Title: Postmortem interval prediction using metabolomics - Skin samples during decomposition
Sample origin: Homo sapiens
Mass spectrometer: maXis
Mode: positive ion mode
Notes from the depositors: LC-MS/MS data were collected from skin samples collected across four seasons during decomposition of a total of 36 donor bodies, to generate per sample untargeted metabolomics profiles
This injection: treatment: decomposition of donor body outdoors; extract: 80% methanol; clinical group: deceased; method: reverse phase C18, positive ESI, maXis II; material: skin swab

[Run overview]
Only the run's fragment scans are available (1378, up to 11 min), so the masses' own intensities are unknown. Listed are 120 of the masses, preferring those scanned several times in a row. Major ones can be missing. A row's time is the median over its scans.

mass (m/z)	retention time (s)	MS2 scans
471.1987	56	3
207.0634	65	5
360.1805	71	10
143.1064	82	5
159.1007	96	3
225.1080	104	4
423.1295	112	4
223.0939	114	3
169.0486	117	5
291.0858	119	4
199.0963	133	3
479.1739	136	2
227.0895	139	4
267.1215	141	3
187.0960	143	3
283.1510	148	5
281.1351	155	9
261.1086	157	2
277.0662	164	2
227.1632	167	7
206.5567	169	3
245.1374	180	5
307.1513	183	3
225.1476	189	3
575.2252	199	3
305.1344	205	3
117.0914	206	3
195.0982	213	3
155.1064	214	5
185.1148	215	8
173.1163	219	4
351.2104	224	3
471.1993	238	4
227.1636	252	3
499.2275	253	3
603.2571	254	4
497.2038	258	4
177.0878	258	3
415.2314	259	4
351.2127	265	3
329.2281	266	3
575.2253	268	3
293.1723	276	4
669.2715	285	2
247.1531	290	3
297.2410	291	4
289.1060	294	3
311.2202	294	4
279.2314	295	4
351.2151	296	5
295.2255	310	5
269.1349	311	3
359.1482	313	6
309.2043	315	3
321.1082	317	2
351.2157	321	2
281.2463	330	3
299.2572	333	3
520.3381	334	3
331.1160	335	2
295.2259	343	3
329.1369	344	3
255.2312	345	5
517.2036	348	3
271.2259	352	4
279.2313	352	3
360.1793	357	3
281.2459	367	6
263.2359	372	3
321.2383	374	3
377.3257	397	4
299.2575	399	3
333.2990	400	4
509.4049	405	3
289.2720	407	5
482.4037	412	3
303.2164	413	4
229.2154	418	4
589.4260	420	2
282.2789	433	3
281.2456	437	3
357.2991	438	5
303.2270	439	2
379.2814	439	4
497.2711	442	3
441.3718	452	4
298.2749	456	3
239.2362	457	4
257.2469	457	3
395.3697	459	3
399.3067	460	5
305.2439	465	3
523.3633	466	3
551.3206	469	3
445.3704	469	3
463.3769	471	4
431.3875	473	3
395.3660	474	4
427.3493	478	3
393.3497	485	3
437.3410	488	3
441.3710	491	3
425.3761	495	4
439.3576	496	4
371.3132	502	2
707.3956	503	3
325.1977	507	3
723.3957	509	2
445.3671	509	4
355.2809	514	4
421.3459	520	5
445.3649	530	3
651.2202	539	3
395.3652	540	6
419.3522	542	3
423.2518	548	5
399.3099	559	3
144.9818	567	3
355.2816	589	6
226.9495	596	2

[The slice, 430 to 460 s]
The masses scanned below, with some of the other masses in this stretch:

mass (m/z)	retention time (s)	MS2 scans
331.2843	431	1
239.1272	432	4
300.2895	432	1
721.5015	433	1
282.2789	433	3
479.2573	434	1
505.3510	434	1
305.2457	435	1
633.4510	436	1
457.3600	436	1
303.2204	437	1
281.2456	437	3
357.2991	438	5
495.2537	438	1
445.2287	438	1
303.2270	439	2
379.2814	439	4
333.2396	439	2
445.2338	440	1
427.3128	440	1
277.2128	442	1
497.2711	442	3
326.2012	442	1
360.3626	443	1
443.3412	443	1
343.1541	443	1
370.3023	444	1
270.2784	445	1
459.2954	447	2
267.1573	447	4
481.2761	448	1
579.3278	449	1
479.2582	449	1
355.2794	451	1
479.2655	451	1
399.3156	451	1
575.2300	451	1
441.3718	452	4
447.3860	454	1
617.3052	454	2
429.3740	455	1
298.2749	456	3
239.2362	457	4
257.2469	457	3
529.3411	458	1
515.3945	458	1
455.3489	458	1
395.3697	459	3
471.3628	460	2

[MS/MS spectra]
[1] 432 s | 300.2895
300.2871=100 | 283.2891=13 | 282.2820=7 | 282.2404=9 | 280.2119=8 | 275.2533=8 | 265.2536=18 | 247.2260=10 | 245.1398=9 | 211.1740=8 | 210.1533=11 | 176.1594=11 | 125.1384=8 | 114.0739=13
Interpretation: Composition C18H38NO2+; not identified further.

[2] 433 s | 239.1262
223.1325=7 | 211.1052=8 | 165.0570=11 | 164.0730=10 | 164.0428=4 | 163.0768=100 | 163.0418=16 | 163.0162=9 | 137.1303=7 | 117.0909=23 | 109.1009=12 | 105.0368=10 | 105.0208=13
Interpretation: C13H19O4+; most likely C13H18O4 as [M+H]+. No structure assigned. A better scan would help confirm this.
Assigned peaks:
- 109.1009 = C8H13+
- 117.0909 = C6H13O2+
- 163.0768 = C10H11O2+ (loss of C3H8O2)

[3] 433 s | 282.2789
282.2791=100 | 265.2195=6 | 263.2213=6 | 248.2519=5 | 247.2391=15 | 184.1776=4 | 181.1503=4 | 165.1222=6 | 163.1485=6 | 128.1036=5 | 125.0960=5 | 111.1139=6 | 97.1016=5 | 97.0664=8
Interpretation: Tentative composition C18H36NO+.

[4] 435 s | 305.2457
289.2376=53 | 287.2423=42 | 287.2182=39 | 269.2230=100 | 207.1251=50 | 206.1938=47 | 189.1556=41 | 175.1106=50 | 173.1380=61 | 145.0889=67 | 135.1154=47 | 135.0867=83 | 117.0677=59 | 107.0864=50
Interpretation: Composition C20H33O2+; not identified further. A better scan would help confirm this. Much of the strong signal is not assigned to this ion.

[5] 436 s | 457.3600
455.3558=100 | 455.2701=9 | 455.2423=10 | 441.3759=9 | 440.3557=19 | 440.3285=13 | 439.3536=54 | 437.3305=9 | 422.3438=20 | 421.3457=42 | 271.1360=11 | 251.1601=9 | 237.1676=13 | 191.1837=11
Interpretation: Neutral losses: H2O to 439.3536.

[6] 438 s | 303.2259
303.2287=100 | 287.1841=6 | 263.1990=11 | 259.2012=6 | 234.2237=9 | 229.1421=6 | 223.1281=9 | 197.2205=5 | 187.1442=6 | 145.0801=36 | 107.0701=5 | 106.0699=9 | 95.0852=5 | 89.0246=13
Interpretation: Composition C18H32NaO2+; not identified further. This ion alone may not settle the call.

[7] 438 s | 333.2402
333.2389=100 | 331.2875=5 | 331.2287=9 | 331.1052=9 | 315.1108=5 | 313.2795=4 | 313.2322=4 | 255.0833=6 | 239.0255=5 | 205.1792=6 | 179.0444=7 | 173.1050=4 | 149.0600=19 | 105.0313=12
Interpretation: Composition C19H34NaO3+; not identified further. This ion alone may not settle the call.

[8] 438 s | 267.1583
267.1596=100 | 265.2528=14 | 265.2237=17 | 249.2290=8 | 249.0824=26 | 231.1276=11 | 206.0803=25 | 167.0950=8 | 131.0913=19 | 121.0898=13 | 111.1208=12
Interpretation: Tentative composition C15H23O4+. A better scan would help confirm this.

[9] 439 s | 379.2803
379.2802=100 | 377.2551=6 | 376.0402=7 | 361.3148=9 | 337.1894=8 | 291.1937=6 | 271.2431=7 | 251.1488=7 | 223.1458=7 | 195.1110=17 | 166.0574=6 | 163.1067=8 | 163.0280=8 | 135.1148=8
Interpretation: Composition C21H40NaO4+; not identified further. This ion alone may not settle the call.

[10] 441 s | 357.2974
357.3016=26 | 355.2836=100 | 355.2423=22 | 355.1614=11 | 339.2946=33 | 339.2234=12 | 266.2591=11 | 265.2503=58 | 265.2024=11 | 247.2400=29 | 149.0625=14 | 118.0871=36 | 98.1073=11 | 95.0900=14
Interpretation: Tentative composition C21H41O4+.

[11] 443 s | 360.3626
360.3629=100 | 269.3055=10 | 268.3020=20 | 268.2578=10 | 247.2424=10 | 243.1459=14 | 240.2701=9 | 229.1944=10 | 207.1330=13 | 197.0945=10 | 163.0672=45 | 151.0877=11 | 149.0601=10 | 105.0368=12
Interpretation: Composition C25H46N+; not identified further. A better scan would help confirm this.

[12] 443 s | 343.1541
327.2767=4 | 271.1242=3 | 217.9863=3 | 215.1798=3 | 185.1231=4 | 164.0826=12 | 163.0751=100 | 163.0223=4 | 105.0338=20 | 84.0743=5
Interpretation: [M+H]+ of C20H22O5; best candidate, uncertain: Di(propylene glycol) dibenzoate, CC(COCC(C)OC(=O)c1ccccc1)OC(=O)c1ccccc1. A better scan would help confirm this.
Structure candidates for C20H22O5 [M+H]+, most likely first:
- Di(propylene glycol) dibenzoate, CC(COCC(C)OC(=O)c1ccccc1)OC(=O)c1ccccc1: 0.58
- 2-(2-benzoyloxypropoxy)propyl benzoate, CC(COC(=O)c1ccccc1)OCC(C)OC(=O)c1ccccc1: 0.05
- 3-(3-benzoyloxypropoxy)propyl benzoate, O=C(OCCCOCCCOC(=O)c1ccccc1)c1ccccc1: 0.05
- none of these: 0.32
Assigned peaks:
- 105.0338 = C7H5O+
- 163.0751 = C10H11O2+

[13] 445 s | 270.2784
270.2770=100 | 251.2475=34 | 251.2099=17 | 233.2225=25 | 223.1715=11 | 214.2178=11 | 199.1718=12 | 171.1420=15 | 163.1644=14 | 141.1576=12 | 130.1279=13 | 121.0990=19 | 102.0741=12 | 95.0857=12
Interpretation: Neutral losses: C4H8 to 214.2178.

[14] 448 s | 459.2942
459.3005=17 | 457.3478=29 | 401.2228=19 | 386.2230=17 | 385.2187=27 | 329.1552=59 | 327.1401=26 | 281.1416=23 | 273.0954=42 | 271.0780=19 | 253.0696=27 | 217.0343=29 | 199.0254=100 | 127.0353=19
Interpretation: Tentative composition C24H43O8+. A better scan would help confirm this. Much of the strong signal is not assigned to this ion.

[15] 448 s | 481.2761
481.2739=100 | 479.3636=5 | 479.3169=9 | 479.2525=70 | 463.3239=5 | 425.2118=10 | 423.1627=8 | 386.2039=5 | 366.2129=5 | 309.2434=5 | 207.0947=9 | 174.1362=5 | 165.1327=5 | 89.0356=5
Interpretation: Tentative composition C24H42NaO8+. This ion alone may not settle the call.

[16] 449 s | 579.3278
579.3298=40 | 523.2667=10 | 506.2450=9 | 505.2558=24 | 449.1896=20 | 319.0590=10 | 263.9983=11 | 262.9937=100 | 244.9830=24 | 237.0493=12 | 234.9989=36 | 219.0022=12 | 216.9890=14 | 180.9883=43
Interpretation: Tentative composition C28H52O10P+.
Assigned peaks:
- 180.9883 = C4H6O6P+
- 216.9890 = C7H6O6P+
- 234.9989 = C7H8O7P+
- 244.9830 = C8H6O7P+
- 262.9937 = C8H8O8P+
- 449.1896 = C20H34O9P+
- 505.2558 = C24H42O9P+ (loss of C4H10O)
- 523.2667 = C24H44O10P+ (loss of C4H8)
- 579.3298 = precursor

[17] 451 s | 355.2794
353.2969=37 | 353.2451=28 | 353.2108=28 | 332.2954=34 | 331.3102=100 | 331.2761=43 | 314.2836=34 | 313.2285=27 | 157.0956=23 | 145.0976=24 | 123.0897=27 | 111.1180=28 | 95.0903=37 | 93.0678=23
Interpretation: Tentative composition C21H39O4+. A better scan would help confirm this.

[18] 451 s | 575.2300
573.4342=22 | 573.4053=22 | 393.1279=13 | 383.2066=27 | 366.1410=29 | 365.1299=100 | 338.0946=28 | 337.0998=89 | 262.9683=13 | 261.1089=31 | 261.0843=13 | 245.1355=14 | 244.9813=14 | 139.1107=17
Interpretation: Tentative composition C31H36NaO9+. A better scan would help confirm this.

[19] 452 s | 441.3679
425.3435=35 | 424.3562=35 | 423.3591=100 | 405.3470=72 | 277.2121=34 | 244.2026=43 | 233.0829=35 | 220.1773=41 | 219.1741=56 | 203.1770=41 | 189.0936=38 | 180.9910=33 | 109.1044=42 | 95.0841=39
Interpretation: Tentative composition C30H49O2+. A better scan would help confirm this. Much of the strong signal is not assigned to this ion.

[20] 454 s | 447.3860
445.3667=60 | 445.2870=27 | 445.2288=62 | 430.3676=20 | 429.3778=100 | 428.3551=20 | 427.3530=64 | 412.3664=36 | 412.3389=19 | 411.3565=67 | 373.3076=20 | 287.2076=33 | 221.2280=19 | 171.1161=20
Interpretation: Tentative composition C29H51O3+. A better scan would help confirm this.

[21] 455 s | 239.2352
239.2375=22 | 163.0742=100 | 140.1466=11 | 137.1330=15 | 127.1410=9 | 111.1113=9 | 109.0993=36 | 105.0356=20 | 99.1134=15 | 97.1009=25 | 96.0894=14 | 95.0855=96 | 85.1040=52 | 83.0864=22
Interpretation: Composition C16H31O+; not identified further. A better scan would help confirm this. Much of the strong signal is not assigned to this ion.

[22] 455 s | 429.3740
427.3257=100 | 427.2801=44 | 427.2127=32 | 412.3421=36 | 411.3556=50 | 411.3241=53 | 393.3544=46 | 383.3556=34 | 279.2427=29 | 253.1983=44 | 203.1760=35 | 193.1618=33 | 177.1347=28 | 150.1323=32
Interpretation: Tentative composition C29H49O2+. A better scan would help confirm this. Much of the strong signal is not assigned to this ion.

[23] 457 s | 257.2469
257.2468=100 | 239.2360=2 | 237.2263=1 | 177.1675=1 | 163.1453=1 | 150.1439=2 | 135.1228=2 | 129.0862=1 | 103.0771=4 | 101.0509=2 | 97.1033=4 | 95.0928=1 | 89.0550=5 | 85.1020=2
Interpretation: Tentative composition C16H33O2+.

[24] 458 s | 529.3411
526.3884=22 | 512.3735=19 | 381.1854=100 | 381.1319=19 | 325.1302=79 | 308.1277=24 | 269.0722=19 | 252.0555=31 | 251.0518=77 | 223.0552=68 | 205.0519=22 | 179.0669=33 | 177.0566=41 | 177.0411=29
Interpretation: Tentative composition C28H49O9+. A better scan would help confirm this. Much of the strong signal is not assigned to this ion.

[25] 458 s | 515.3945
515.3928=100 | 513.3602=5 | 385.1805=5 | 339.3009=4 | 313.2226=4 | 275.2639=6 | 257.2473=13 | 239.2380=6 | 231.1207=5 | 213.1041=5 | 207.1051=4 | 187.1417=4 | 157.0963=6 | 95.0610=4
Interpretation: Small ions: 95.0610 C5H7N2+.

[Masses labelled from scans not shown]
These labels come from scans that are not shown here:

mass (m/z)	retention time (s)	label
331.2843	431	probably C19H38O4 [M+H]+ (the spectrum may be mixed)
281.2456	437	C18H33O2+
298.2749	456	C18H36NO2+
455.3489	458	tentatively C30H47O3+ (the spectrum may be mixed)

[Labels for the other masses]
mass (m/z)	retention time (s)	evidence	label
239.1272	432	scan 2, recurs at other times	probably C13H18O4 [M+H]+ (perhaps background, or a peak's tail)
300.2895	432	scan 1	probably C18H38NO2+
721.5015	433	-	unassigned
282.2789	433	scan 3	tentatively C18H36NO+
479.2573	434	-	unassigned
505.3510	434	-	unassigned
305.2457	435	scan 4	probably C20H33O2+ (the spectrum may be mixed)
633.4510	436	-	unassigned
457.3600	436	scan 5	unassigned
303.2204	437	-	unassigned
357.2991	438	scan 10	tentatively C21H41O4+
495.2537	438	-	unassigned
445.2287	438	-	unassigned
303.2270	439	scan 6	probably C18H32NaO2+
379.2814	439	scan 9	probably C21H40NaO4+
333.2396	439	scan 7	probably C19H34NaO3+
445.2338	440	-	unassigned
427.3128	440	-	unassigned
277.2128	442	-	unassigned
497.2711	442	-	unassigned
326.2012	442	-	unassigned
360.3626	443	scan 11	probably C25H46N+
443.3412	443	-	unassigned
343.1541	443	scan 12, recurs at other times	tentatively Di(propylene glycol) dibenzoate, C20H22O5 [M+H]+, usually a lab contaminant (perhaps background, or a peak's tail)
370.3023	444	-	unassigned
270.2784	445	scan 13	unassigned
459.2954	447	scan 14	tentatively C24H43O8+ (the spectrum may be mixed)
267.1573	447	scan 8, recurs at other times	tentatively C15H23O4+ (perhaps background, or a peak's tail)
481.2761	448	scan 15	tentatively C24H42NaO8+
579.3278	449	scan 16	tentatively C28H52O10P+
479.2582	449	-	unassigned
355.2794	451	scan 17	tentatively C21H39O4+
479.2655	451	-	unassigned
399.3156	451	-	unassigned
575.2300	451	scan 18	tentatively C31H36NaO9+
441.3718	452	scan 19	tentatively C30H49O2+ (the spectrum may be mixed)
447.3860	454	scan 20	tentatively C29H51O3+
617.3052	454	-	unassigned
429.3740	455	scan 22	tentatively C29H49O2+ (the spectrum may be mixed)
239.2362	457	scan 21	probably C16H31O+ (the spectrum may be mixed)
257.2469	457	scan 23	tentatively C16H33O2+
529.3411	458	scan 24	tentatively C28H49O9+ (the spectrum may be mixed)
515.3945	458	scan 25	unassigned
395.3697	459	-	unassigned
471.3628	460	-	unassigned